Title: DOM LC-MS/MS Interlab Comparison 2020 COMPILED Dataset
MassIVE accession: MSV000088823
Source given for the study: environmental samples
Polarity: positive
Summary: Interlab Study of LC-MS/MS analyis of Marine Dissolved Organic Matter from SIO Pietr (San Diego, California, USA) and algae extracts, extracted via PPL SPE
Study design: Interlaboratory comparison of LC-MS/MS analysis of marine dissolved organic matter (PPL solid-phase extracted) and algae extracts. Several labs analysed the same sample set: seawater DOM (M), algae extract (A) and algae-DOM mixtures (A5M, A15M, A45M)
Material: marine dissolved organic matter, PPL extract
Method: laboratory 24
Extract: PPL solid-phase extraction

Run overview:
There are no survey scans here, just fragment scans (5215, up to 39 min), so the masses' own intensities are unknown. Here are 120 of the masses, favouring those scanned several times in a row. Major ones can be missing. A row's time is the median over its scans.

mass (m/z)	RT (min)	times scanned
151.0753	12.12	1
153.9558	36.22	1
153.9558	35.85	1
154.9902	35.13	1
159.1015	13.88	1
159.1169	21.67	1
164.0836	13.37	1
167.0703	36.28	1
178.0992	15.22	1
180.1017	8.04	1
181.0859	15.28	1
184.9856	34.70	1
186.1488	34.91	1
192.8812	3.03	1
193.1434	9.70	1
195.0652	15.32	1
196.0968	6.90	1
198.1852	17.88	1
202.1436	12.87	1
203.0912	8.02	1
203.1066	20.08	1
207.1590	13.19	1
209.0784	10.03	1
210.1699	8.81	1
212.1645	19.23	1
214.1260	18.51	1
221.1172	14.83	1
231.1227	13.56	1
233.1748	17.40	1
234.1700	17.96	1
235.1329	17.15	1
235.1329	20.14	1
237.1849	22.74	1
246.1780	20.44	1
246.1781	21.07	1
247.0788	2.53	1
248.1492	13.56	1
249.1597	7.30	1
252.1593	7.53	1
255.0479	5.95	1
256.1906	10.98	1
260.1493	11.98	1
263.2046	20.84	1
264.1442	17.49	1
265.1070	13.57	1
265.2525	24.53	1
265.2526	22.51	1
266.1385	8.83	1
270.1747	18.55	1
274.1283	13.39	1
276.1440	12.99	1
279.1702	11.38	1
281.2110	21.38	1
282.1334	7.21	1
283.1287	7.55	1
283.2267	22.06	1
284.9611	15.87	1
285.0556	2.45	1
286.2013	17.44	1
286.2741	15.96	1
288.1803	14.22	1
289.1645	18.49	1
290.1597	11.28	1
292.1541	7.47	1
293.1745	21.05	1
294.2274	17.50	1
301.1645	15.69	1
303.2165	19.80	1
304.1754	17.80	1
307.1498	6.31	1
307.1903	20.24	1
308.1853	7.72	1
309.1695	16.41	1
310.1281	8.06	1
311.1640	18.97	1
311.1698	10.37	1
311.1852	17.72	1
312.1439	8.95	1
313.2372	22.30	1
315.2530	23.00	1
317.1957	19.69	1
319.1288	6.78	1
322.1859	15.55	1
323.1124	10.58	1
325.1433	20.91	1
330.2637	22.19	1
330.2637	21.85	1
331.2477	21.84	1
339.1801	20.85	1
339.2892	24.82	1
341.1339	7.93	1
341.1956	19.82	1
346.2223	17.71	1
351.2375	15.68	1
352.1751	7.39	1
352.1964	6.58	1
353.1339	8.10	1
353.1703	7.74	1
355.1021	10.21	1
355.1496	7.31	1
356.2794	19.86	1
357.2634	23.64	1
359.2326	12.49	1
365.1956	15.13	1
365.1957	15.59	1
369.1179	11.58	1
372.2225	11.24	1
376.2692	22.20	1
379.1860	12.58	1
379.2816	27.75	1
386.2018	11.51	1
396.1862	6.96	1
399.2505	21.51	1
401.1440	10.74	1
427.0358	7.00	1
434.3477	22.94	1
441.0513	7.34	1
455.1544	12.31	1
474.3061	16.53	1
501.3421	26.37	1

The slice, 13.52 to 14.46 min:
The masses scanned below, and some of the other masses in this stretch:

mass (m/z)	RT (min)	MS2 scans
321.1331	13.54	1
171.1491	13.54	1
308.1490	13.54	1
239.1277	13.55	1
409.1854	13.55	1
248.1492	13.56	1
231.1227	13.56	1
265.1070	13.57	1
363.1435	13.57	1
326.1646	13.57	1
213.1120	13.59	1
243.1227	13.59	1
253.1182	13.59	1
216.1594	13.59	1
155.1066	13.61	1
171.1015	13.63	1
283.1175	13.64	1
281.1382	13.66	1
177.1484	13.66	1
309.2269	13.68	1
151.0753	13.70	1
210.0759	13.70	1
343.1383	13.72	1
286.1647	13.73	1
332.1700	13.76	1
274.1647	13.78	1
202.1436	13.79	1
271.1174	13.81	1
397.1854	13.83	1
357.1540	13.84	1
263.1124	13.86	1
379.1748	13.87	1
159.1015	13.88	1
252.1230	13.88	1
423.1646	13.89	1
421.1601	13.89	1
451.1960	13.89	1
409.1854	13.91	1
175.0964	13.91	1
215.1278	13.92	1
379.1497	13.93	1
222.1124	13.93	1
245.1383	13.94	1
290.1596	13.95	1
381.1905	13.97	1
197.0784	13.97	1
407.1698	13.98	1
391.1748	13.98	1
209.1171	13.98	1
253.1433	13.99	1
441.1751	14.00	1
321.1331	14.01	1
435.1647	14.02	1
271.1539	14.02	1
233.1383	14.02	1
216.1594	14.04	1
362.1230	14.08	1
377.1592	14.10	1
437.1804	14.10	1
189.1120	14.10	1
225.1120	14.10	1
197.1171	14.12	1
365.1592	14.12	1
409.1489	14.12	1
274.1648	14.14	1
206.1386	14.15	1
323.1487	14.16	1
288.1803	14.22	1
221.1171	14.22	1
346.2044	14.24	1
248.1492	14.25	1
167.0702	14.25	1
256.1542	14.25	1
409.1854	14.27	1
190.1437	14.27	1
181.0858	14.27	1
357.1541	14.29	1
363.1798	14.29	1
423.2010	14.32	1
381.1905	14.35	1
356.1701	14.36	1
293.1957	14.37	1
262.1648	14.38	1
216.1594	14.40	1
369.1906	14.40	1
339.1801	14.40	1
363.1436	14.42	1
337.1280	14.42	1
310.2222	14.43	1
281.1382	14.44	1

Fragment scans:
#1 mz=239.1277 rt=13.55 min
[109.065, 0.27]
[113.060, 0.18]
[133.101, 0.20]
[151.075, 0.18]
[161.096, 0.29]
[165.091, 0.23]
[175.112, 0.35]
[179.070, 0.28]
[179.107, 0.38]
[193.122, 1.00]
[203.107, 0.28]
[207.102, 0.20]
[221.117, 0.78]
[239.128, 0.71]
C13H19O4+; most likely C13H18O4 as [M+H]+. No structure assigned. (p = 0.70).
Fragment ions: 109.065 C7H9O+; 113.060 C6H9O2+; 133.101 C10H13+; 151.075 C9H11O2+; 161.096 C11H13O+; 165.091 C10H13O2+; 175.112 C12H15O+; 179.070 C10H11O3+; 179.107 C11H15O2+; 193.122 C12H17O2+; 203.107 C13H15O2+; 207.102 C12H15O3+; 221.117 C13H17O3+; 239.128 precursor

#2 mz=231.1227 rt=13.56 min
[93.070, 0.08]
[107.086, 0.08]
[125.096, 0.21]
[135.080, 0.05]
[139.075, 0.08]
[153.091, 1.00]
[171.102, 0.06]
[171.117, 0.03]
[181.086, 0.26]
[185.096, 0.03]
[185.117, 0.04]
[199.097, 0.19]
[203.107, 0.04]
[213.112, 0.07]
C11H19O5+; most likely C11H18O5 as [M+H]+. No structure assigned. (p = 0.90).
Fragment ions: 93.070 C7H9+; 107.086 C8H11+; 125.096 C8H13O+; 135.080 C9H11O+; 139.075 C8H11O2+; 153.091 C9H13O2+; 171.102 C9H15O3+; 181.086 C10H13O3+; 199.097 C10H15O4+; 213.112 C11H17O4+

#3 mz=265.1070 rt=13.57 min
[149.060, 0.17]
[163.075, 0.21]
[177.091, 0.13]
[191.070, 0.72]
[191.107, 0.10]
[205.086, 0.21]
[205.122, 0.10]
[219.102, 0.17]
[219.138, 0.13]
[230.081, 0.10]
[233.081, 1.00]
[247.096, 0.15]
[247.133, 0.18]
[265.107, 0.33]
Ion formula C14H17O5+; adduct and structure open. (p = 1.00).
Fragment ions: 149.060 C9H9O2+; 163.075 C10H11O2+; 177.091 C11H13O2+; 191.070 C11H11O3+; 191.107 C12H15O2+; 205.086 C12H13O3+; 219.102 C13H15O3+; 233.081 C13H13O4+; 247.096 C14H15O4+; 265.107 precursor

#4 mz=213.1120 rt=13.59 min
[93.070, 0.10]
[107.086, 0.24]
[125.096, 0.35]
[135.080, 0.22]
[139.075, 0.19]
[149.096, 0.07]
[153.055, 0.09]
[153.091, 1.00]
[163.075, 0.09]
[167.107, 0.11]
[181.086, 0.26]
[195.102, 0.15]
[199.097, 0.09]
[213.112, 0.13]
Ion formula C11H17O4+; adduct and structure open. (p = 1.00).
Fragment ions: 93.070 C7H9+; 107.086 C8H11+; 125.096 C8H13O+; 135.080 C9H11O+; 139.075 C8H11O2+; 149.096 C10H13O+; 153.055 C8H9O3+; 153.091 C9H13O2+; 163.075 C10H11O2+; 167.107 C10H15O2+; 181.086 C10H13O3+; 195.102 C11H15O3+; 199.097 C10H15O4+; 213.112 precursor

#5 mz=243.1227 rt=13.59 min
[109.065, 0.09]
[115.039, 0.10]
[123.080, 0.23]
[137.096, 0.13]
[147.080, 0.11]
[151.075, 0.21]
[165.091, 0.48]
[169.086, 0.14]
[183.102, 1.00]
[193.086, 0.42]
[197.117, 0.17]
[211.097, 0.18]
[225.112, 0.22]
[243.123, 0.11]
C12H19O5+; most likely C12H18O5 as [M+H]+. No structure assigned. (p = 0.87).
Fragment ions: 109.065 C7H9O+; 115.039 C5H7O3+; 123.080 C8H11O+; 137.096 C9H13O+; 147.080 C10H11O+; 151.075 C9H11O2+; 165.091 C10H13O2+; 169.086 C9H13O3+; 183.102 C10H15O3+; 193.086 C11H13O3+; 197.117 C11H17O3+; 211.097 C11H15O4+; 225.112 C12H17O4+; 243.123 precursor

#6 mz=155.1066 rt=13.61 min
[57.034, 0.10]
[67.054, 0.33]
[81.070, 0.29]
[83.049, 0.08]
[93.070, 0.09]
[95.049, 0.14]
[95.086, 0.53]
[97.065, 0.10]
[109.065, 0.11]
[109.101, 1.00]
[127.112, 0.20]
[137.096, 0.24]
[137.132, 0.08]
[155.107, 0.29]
C9H15O2+; most likely C9H14O2 as [M+H]+. No structure assigned. (p = 0.82).
Fragment ions: 57.034 C3H5O+; 67.054 C5H7+; 81.070 C6H9+; 83.049 C5H7O+; 93.070 C7H9+; 95.049 C6H7O+; 95.086 C7H11+; 97.065 C6H9O+; 109.065 C7H9O+; 109.101 C8H13+; 127.112 C8H15O+; 137.096 C9H13O+; 155.107 precursor

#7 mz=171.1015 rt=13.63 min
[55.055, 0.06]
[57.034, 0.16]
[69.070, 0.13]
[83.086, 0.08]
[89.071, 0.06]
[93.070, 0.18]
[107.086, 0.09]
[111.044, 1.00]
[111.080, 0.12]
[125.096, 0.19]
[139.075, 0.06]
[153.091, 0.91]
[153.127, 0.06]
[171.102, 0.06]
C9H15O3+; most likely C9H14O3 as [M+H]+. No structure assigned. (p = 0.93).
Fragment ions: 55.055 C4H7+; 57.034 C3H5O+; 69.070 C5H9+; 83.086 C6H11+; 93.070 C7H9+; 107.086 C8H11+; 111.044 C6H7O2+; 111.080 C7H11O+; 125.096 C8H13O+; 139.075 C8H11O2+; 153.091 C9H13O2+; 171.102 precursor
Possible structures for C9H14O3 [M+H]+ (probability): 4-hydroxybut-2-enyl 2-methylbut-2-enoate, CC=C(C)C(=O)OCC=CCO: 8%; 3-Hexenyl pyruvate, CCC=CCCOC(=O)C(C)=O: 5%; not listed: 87%

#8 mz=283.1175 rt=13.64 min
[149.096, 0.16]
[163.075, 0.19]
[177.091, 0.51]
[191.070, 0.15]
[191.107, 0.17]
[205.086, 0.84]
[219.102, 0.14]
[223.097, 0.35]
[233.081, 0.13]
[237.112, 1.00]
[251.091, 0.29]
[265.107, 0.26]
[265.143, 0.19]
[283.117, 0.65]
C14H19O6+; most likely C14H18O6 as [M+H]+. No structure assigned. (p = 0.88).
Fragment ions: 149.096 C10H13O+; 163.075 C10H11O2+; 177.091 C11H13O2+; 191.070 C11H11O3+; 191.107 C12H15O2+; 205.086 C12H13O3+; 219.102 C13H15O3+; 223.097 C12H15O4+; 233.081 C13H13O4+; 237.112 C13H17O4+; 251.091 C13H15O5+; 265.107 C14H17O5+; 283.117 precursor

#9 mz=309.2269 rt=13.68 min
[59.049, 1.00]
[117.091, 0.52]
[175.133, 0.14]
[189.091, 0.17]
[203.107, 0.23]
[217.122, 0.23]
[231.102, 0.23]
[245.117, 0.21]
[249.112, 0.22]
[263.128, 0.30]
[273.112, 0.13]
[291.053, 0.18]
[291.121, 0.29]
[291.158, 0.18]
C15H33O6+; most likely C15H32O6 as [M+H]+. No structure assigned. Much of the strong signal is not assigned to this ion.

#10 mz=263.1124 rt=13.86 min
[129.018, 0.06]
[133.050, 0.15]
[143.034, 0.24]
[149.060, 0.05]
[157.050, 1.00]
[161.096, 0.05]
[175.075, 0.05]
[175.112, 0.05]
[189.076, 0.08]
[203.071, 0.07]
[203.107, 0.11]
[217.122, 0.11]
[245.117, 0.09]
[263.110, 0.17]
C11H19O7+; most likely C11H18O7 as [M+H]+. No structure assigned. (p = 1.00). Class: Carboxylic acids and derivatives.
Fragment ions: 129.018 C5H5O4+; 133.050 C5H9O4+; 143.034 C6H7O4+; 149.060 C9H9O2+; 157.050 C7H9O4+; 189.076 C8H13O5+; 263.110 precursor

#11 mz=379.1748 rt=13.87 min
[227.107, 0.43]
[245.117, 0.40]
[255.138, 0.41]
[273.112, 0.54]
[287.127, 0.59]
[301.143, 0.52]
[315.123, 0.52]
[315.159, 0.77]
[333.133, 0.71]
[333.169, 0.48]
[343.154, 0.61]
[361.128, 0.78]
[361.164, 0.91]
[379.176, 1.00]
C20H27O7+; most likely C20H26O7 as [M+H]+. No structure assigned. (p = 0.94).
Fragment ions: 227.107 C15H15O2+; 245.117 C15H17O3+; 255.138 C17H19O2+; 273.112 C16H17O4+; 287.127 C17H19O4+; 301.143 C18H21O4+; 315.123 C18H19O5+; 315.159 C19H23O4+; 333.133 C18H21O6+; 343.154 C20H23O5+; 361.164 C20H25O6+; 379.176 precursor

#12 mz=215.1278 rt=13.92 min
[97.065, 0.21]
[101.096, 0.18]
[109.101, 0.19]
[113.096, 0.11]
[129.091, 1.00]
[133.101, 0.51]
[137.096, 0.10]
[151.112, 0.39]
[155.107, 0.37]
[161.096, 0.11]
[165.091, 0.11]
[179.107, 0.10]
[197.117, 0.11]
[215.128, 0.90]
Ion formula C11H19O4+; adduct and structure open. (p = 0.99).
Fragment ions: 97.065 C6H9O+; 101.096 C6H13O+; 109.101 C8H13+; 113.096 C7H13O+; 129.091 C7H13O2+; 133.101 C10H13+; 137.096 C9H13O+; 151.112 C10H15O+; 155.107 C9H15O2+; 161.096 C11H13O+; 165.091 C10H13O2+; 179.107 C11H15O2+; 197.117 C11H17O3+; 215.128 precursor

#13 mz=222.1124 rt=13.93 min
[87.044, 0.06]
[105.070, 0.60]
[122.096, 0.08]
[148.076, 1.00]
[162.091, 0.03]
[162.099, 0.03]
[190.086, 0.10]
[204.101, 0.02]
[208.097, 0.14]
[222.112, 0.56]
C12H16NO3+; most likely C12H15NO3 as [M+H]+. No structure assigned. (p = 1.00).
Fragment ions: 87.044 C4H7O2+; 105.070 C8H9+; 122.096 C8H12N+; 148.076 C9H10NO+; 190.086 C11H12NO2+; 208.097 C11H14NO3+; 222.112 precursor
Possible structures for C12H15NO3 [M+H]+ (probability): methyl 3-oxo-3-(2-phenylethylamino)propanoate, COC(=O)CC(=O)NCCc1ccccc1: 18%; O=C(O)CCC(=O)NCCc1ccccc1: 4%; not listed: 78%

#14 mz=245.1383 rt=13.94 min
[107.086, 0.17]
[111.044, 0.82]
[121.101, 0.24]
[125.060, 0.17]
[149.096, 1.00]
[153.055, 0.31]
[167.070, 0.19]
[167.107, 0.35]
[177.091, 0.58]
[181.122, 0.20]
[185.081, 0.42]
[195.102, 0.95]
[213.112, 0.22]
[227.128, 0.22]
C12H21O5+; most likely C12H20O5 as [M+H]+. No structure assigned. (p = 0.94).
Fragment ions: 107.086 C8H11+; 111.044 C6H7O2+; 121.101 C9H13+; 125.060 C7H9O2+; 149.096 C10H13O+; 167.070 C9H11O3+; 167.107 C10H15O2+; 177.091 C11H13O2+; 181.122 C11H17O2+; 185.081 C9H13O4+; 195.102 C11H15O3+; 213.112 C11H17O4+; 227.128 C12H19O4+

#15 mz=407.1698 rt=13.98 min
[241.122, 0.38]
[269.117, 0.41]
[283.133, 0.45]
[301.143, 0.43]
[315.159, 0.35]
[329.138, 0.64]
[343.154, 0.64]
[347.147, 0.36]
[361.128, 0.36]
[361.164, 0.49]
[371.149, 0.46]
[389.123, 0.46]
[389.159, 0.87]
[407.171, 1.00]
C21H27O8+; most likely C21H26O8 as [M+H]+. No structure assigned. (p = 0.85).
Fragment ions: 241.122 C16H17O2+; 269.117 C17H17O3+; 283.133 C18H19O3+; 301.143 C18H21O4+; 315.159 C19H23O4+; 329.138 C19H21O5+; 343.154 C20H23O5+; 361.128 C19H21O7+; 371.149 C21H23O6+; 389.159 C21H25O7+; 407.171 precursor

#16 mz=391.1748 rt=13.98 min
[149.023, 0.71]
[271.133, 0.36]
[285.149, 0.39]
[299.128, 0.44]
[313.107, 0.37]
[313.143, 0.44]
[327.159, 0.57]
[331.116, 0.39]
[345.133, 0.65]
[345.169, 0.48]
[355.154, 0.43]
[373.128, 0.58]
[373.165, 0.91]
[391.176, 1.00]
C21H27O7+; most likely C21H26O7 as [M+H]+. No structure assigned. (p = 0.83).
Fragment ions: 149.023 C8H5O3+; 271.133 C17H19O3+; 285.149 C18H21O3+; 299.128 C18H19O4+; 313.107 C18H17O5+; 313.143 C19H21O4+; 327.159 C20H23O4+; 345.133 C19H21O6+; 345.169 C20H25O5+; 355.154 C21H23O5+; 373.165 C21H25O6+; 391.176 precursor

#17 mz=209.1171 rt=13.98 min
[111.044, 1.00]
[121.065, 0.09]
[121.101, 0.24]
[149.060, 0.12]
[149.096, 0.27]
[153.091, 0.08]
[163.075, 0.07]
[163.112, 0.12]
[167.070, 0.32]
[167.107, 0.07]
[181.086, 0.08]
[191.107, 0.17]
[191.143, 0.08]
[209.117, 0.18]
Ion formula C12H17O3+; adduct and structure open. (p = 1.00).
Fragment ions: 111.044 C6H7O2+; 121.065 C8H9O+; 121.101 C9H13+; 149.060 C9H9O2+; 149.096 C10H13O+; 153.091 C9H13O2+; 163.075 C10H11O2+; 163.112 C11H15O+; 167.070 C9H11O3+; 167.107 C10H15O2+; 181.086 C10H13O3+; 191.107 C12H15O2+; 209.117 precursor

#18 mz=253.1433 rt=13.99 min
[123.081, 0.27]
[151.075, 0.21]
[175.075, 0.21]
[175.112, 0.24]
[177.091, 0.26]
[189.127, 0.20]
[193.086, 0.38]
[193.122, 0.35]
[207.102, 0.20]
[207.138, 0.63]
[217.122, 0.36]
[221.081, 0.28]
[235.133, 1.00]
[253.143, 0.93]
Ion formula C14H21O4+; adduct and structure open. (p = 1.00).
Fragment ions: 123.081 C8H11O+; 151.075 C9H11O2+; 175.075 C11H11O2+; 175.112 C12H15O+; 177.091 C11H13O2+; 189.127 C13H17O+; 193.086 C11H13O3+; 193.122 C12H17O2+; 207.102 C12H15O3+; 207.138 C13H19O2+; 217.122 C14H17O2+; 235.133 C14H19O3+; 253.143 precursor

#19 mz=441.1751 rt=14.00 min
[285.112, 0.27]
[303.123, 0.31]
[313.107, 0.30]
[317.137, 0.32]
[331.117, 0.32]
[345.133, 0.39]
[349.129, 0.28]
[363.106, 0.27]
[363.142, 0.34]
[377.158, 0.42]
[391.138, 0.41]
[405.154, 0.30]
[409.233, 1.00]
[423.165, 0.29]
C21H29O10+; most likely C21H28O10 as [M+H]+. No structure assigned. (p = 0.82).
Fragment ions: 303.123 C17H19O5+; 313.107 C18H17O5+; 331.117 C18H19O6+; 345.133 C19H21O6+; 349.129 C18H21O7+; 391.138 C20H23O8+; 405.154 C21H25O8+; 423.165 C21H27O9+

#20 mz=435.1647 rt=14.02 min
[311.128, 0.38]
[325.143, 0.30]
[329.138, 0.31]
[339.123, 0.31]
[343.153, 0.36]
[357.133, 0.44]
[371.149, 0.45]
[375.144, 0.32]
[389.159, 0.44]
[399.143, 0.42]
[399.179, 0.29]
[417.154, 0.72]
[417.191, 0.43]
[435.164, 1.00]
C22H27O9+; most likely C22H26O9 as [M+H]+. No structure assigned. (p = 0.83).
Fragment ions: 311.128 C19H19O4+; 325.143 C20H21O4+; 329.138 C19H21O5+; 339.123 C20H19O5+; 343.153 C20H23O5+; 357.133 C20H21O6+; 371.149 C21H23O6+; 375.144 C20H23O7+; 389.159 C21H25O7+; 399.143 C22H23O7+; 417.154 C22H25O8+; 435.164 precursor

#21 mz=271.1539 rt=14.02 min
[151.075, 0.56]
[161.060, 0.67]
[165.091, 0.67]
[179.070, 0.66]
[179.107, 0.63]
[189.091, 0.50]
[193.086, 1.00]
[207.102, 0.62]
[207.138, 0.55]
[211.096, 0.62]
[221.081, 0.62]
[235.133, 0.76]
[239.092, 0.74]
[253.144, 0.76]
C14H23O5+; most likely C14H22O5 as [M+H]+. No structure assigned. (p = 0.83).
Fragment ions: 151.075 C9H11O2+; 165.091 C10H13O2+; 179.107 C11H15O2+; 189.091 C12H13O2+; 193.086 C11H13O3+; 207.102 C12H15O3+; 207.138 C13H19O2+; 211.096 C11H15O4+; 235.133 C14H19O3+; 253.144 C14H21O4+

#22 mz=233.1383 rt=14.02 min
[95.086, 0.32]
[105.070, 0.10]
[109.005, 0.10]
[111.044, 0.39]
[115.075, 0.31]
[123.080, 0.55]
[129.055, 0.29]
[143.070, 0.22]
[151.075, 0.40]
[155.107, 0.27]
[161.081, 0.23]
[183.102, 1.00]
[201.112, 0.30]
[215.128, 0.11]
C11H21O5+; most likely C11H20O5 as [M+H]+. No structure assigned. (p = 0.99).
Fragment ions: 95.086 C7H11+; 105.070 C8H9+; 111.044 C6H7O2+; 115.075 C6H11O2+; 123.080 C8H11O+; 129.055 C6H9O3+; 143.070 C7H11O3+; 151.075 C9H11O2+; 155.107 C9H15O2+; 161.081 C7H13O4+; 183.102 C10H15O3+; 201.112 C10H17O4+; 215.128 C11H19O4+

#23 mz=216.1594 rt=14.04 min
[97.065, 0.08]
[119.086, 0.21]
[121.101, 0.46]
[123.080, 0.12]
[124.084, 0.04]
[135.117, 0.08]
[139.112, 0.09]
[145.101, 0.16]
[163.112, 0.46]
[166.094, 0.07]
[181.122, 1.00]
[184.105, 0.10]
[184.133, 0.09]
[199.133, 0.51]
C11H22NO3+; most likely C11H18O3 as [M+NH4]+. No structure assigned. (p = 0.98).
Fragment ions: 97.065 C6H9O+; 119.086 C9H11+; 121.101 C9H13+; 123.080 C8H11O+; 135.117 C10H15+; 139.112 C9H15O+; 145.101 C11H13+; 163.112 C11H15O+; 181.122 C11H17O2+; 184.133 C10H18NO2+; 199.133 C11H19O3+
Possible structures for C11H18O3 [M+NH4]+ (probability): 5-(6-oxoheptyl)oxolan-2-one, CC(=O)CCCCCC1CCC(=O)O1: 30%; undecane-2,5,10-trione, CC(=O)CCCCC(=O)CCC(C)=O: 12%; CC(=O)CCCCC1OC(=O)CC1C (in silico): 4%; not listed: 54%

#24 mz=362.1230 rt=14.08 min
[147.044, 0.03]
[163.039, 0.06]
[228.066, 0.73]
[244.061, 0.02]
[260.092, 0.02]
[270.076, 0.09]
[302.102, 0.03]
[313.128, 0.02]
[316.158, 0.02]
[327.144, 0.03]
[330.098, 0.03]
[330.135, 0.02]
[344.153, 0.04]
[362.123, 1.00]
C18H20NO7+; most likely C18H19NO7 as [M+H]+. No structure assigned. (p = 0.87).
Fragment ions: 147.044 C9H7O2+; 163.039 C9H7O3+; 228.066 C13H10NO3+; 270.076 C15H12NO4+; 362.123 precursor

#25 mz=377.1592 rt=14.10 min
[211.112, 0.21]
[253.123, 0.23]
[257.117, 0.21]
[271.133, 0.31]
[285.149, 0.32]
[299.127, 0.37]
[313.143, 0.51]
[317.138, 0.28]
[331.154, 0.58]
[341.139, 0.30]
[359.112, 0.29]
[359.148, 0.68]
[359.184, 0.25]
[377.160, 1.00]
Ion formula C20H25O7+; adduct and structure open. (p = 1.00).
Fragment ions: 211.112 C15H15O+; 253.123 C17H17O2+; 257.117 C16H17O3+; 271.133 C17H19O3+; 285.149 C18H21O3+; 299.127 C18H19O4+; 313.143 C19H21O4+; 317.138 C18H21O5+; 331.154 C19H23O5+; 341.139 C20H21O5+; 359.148 C20H23O6+; 377.160 precursor

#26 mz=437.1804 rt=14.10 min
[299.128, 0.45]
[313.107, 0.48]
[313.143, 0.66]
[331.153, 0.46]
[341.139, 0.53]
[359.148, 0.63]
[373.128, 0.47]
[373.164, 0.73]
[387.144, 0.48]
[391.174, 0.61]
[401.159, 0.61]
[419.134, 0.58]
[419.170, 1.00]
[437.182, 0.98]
C22H29O9+; most likely C22H28O9 as [M+H]+. No structure assigned. (p = 0.89).
Fragment ions: 299.128 C18H19O4+; 313.143 C19H21O4+; 331.153 C19H23O5+; 341.139 C20H21O5+; 359.148 C20H23O6+; 373.128 C20H21O7+; 373.164 C21H25O6+; 387.144 C21H23O7+; 391.174 C21H27O7+; 401.159 C22H25O7+; 419.170 C22H27O8+; 437.182 precursor

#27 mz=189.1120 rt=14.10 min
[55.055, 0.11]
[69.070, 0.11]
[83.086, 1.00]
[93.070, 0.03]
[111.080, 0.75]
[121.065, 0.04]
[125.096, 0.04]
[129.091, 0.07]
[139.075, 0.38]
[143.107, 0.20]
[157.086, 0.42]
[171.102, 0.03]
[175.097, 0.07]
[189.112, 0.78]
Ion formula C9H17O4+; adduct and structure open. (p = 1.00).
Fragment ions: 55.055 C4H7+; 69.070 C5H9+; 83.086 C6H11+; 111.080 C7H11O+; 125.096 C8H13O+; 129.091 C7H13O2+; 139.075 C8H11O2+; 143.107 C8H15O2+; 157.086 C8H13O3+; 175.097 C8H15O4+; 189.112 precursor

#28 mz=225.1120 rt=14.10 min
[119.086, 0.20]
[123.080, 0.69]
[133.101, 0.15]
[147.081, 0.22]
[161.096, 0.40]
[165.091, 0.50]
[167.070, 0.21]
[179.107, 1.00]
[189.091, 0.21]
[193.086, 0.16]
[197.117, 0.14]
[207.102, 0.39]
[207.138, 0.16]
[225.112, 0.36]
Ion formula C12H17O4+; adduct and structure open. (p = 1.00).
Fragment ions: 119.086 C9H11+; 123.080 C8H11O+; 133.101 C10H13+; 147.081 C10H11O+; 161.096 C11H13O+; 165.091 C10H13O2+; 167.070 C9H11O3+; 179.107 C11H15O2+; 189.091 C12H13O2+; 193.086 C11H13O3+; 197.117 C11H17O3+; 207.102 C12H15O3+; 225.112 precursor

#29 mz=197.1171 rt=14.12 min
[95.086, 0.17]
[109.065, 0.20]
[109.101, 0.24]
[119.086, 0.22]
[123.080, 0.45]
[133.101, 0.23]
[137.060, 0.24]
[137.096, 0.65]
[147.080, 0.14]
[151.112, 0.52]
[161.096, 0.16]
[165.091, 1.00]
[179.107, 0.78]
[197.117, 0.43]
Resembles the [M+H]+ spectrum of Methyl jasmonate (CCC=CCC1C(=O)CCC1CC(=O)OC, m/z 225.1485); the precursor differs by -C2H4. Ion C11H17O3+, neutral C11H16O3. The link is tentative.
Fragment ions: 95.086 C7H11+; 109.065 C7H9O+; 109.101 C8H13+; 119.086 C9H11+; 123.080 C8H11O+; 133.101 C10H13+; 137.060 C8H9O2+; 137.096 C9H13O+; 147.080 C10H11O+; 151.112 C10H15O+; 161.096 C11H13O+; 165.091 C10H13O2+; 179.107 C11H15O2+; 197.117 precursor

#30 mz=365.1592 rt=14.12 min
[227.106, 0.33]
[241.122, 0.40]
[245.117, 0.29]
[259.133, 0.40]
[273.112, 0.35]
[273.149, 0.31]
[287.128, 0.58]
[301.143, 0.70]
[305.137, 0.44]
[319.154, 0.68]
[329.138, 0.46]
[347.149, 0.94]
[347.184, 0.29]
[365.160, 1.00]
C19H25O7+; most likely C19H24O7 as [M+H]+. No structure assigned. (p = 0.94).
Fragment ions: 227.106 C15H15O2+; 241.122 C16H17O2+; 245.117 C15H17O3+; 259.133 C16H19O3+; 273.112 C16H17O4+; 273.149 C17H21O3+; 287.128 C17H19O4+; 301.143 C18H21O4+; 319.154 C18H23O5+; 329.138 C19H21O5+; 347.149 C19H23O6+; 365.160 precursor

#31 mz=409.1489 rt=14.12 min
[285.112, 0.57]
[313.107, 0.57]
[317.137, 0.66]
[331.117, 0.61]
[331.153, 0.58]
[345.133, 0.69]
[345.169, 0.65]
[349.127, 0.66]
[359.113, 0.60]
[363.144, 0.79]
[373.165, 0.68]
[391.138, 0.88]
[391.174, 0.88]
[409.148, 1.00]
C20H25O9+; most likely C20H24O9 as [M+H]+. No structure assigned. (p = 0.92).
Fragment ions: 285.112 C17H17O4+; 313.107 C18H17O5+; 331.117 C18H19O6+; 331.153 C19H23O5+; 345.133 C19H21O6+; 359.113 C19H19O7+; 363.144 C19H23O7+; 391.138 C20H23O8+; 409.148 precursor
Possible structures for C20H24O9 [M+H]+ (probability): COC(=O)C(C)C1OC(=O)C=C2C1C(O)C1OC(=O)C3(C)C(O)C4OC4C2(C)C13 (in silico): 7%; C=C(C(=O)OC)C1CC(=O)CC2OC3C(CC(C)(O)CC2=O)OC(=O)C32OC2C1: 5%; Eurycomanone, C=C1C(O)C2(O)OCC34C(CC5C(C)=CC(=O)C(O)C5(C)C23)OC(=O)C(O)C14O: 3%; not listed: 85%

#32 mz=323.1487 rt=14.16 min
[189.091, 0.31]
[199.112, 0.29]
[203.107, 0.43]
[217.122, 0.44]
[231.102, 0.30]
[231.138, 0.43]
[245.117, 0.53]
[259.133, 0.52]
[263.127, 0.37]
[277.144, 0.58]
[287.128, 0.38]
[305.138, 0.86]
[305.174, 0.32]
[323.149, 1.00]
Ion formula C17H23O6+; adduct and structure open. (p = 1.00).
Fragment ions: 189.091 C12H13O2+; 199.112 C14H15O+; 203.107 C13H15O2+; 217.122 C14H17O2+; 231.102 C14H15O3+; 231.138 C15H19O2+; 245.117 C15H17O3+; 259.133 C16H19O3+; 263.127 C15H19O4+; 277.144 C16H21O4+; 287.128 C17H19O4+; 305.138 C17H21O5+; 323.149 precursor

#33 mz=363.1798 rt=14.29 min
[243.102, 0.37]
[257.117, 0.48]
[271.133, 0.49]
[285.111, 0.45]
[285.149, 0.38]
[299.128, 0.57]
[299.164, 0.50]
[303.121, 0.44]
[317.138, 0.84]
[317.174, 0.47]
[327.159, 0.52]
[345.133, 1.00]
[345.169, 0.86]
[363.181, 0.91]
C20H27O6+; most likely C20H26O6 as [M+H]+. No structure assigned. (p = 0.84).
Fragment ions: 243.102 C15H15O3+; 257.117 C16H17O3+; 271.133 C17H19O3+; 285.111 C17H17O4+; 285.149 C18H21O3+; 299.128 C18H19O4+; 299.164 C19H23O3+; 317.138 C18H21O5+; 327.159 C20H23O4+; 345.169 C20H25O5+; 363.181 precursor

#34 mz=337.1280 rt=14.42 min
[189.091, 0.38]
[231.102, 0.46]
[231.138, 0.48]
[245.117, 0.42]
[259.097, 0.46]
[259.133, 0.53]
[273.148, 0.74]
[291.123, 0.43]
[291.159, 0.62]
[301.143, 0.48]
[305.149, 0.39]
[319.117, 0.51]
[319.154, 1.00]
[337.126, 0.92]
Neutral losses: H2O to 319.117, CH2O2 to 291.123. No formula scored well. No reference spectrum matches.

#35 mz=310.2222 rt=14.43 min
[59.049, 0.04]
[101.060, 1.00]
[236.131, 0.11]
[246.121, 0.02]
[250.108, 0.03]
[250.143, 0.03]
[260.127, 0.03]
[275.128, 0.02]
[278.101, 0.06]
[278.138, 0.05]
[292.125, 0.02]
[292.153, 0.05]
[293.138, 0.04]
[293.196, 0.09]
C14H32NO6+; most likely C14H28O6 as [M+NH4]+. No structure assigned. (p = 0.99).
Fragment ions: 59.049 C3H7O+; 101.060 C5H9O2+; 293.196 C14H29O6+

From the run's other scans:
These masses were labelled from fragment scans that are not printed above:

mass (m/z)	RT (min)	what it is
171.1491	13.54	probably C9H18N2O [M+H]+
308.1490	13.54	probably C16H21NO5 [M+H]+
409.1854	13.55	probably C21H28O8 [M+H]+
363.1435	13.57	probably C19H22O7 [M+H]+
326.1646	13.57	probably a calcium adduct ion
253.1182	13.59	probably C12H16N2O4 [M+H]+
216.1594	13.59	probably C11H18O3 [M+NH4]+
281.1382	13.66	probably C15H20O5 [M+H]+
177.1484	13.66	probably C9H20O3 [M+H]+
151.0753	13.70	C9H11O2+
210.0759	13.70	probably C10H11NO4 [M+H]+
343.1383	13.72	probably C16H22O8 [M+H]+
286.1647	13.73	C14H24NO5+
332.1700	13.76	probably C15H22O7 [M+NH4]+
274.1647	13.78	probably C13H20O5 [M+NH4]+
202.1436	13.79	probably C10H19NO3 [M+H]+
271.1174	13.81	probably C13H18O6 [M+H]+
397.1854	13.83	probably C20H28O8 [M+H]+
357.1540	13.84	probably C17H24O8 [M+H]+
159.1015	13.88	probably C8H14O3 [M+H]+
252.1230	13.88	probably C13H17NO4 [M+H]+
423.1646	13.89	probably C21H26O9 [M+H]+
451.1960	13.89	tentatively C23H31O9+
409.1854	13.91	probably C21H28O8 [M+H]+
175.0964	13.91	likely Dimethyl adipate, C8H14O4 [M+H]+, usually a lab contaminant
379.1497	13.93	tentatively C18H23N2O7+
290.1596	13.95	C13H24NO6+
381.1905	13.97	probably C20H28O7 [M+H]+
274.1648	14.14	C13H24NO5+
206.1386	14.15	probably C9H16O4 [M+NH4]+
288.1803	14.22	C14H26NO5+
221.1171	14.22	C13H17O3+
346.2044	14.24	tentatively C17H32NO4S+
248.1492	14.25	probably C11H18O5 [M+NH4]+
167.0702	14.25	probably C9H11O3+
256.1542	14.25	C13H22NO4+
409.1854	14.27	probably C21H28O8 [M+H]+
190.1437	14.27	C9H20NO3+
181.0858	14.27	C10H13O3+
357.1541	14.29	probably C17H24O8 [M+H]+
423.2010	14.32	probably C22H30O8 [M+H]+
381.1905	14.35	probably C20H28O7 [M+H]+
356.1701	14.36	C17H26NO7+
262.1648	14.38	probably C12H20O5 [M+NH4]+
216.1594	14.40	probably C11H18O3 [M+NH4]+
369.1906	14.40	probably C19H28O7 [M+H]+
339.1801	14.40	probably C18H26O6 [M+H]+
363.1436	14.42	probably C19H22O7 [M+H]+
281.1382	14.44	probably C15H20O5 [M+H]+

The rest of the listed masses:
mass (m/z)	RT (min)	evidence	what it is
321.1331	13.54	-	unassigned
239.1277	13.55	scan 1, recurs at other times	probably C13H18O4 [M+H]+ (perhaps background, or a peak's tail)
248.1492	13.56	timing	probably [M+NH4]+ of the molecule that gives 231.1227 (C11H18O5)
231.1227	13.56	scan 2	probably C11H18O5 [M+H]+
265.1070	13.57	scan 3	C14H17O5+
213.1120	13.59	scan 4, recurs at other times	C11H17O4+ (perhaps background, or a peak's tail)
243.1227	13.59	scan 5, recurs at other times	probably C12H18O5 [M+H]+ (perhaps background, or a peak's tail)
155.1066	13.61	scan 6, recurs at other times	probably C9H14O2 [M+H]+ (perhaps background, or a peak's tail)
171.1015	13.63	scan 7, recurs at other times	probably C9H14O3 [M+H]+ (perhaps background, or a peak's tail)
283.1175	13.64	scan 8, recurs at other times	probably C14H18O6 [M+H]+ (perhaps background, or a peak's tail)
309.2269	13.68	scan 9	probably C15H32O6 [M+H]+ (the spectrum may be mixed)
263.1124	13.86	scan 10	probably C11H18O7 [M+H]+
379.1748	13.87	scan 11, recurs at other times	probably C20H26O7 [M+H]+ (perhaps background, or a peak's tail)
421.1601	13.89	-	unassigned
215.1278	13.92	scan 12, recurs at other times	C11H19O4+ (perhaps background, or a peak's tail)
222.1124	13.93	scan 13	probably C12H15NO3 [M+H]+
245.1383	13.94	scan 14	probably C12H20O5 [M+H]+
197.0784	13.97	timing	probably [M+Na]+ of the molecule that gives 175.0964 (likely Dimethyl adipate), usually a lab contaminant
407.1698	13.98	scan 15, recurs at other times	probably C21H26O8 [M+H]+ (perhaps background, or a peak's tail)
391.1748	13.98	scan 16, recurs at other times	probably C21H26O7 [M+H]+ (perhaps background, or a peak's tail)
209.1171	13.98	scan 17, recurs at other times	C12H17O3+ (perhaps background, or a peak's tail)
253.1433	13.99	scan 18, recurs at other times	C14H21O4+ (perhaps background, or a peak's tail)
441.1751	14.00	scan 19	probably C21H28O10 [M+H]+
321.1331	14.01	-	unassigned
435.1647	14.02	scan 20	probably C22H26O9 [M+H]+
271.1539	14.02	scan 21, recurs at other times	probably C14H22O5 [M+H]+ (perhaps background, or a peak's tail)
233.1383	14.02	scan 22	probably C11H20O5 [M+H]+
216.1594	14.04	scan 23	probably C11H18O3 [M+NH4]+
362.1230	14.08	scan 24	probably C18H19NO7 [M+H]+
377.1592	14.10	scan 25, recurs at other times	C20H25O7+ (perhaps background, or a peak's tail)
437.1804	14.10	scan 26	probably C22H28O9 [M+H]+
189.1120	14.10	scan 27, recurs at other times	C9H17O4+ (perhaps background, or a peak's tail)
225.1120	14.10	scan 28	C12H17O4+
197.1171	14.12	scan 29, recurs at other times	probably C11H16O3 [M+H]+ (perhaps background, or a peak's tail)
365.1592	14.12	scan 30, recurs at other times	probably C19H24O7 [M+H]+ (perhaps background, or a peak's tail)
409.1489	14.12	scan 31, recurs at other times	probably C20H24O9 [M+H]+ (perhaps background, or a peak's tail)
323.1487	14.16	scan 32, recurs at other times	C17H23O6+ (perhaps background, or a peak's tail)
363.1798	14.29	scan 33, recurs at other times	probably C20H26O6 [M+H]+ (perhaps background, or a peak's tail)
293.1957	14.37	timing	probably [M+H]+ of the molecule that gives 310.2222 (C14H28O6)
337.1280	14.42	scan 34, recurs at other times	unassigned (perhaps background, or a peak's tail)
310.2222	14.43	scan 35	probably C14H28O6 [M+NH4]+

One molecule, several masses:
- At 13.56 min, 2 masses probably come from one molecule, C11H18O5: 231.1227 [M+H]+ and 248.1492 [M+NH4]+.
- At 13.91 min, 2 masses probably come from one molecule, likely Dimethyl adipate (C8H14O4), usually a lab contaminant: 175.0964 [M+H]+ and 197.0784 [M+Na]+.
- At 14.43 min, 2 masses probably come from one molecule, C14H28O6: 310.2222 [M+NH4]+ and 293.1957 [M+H]+.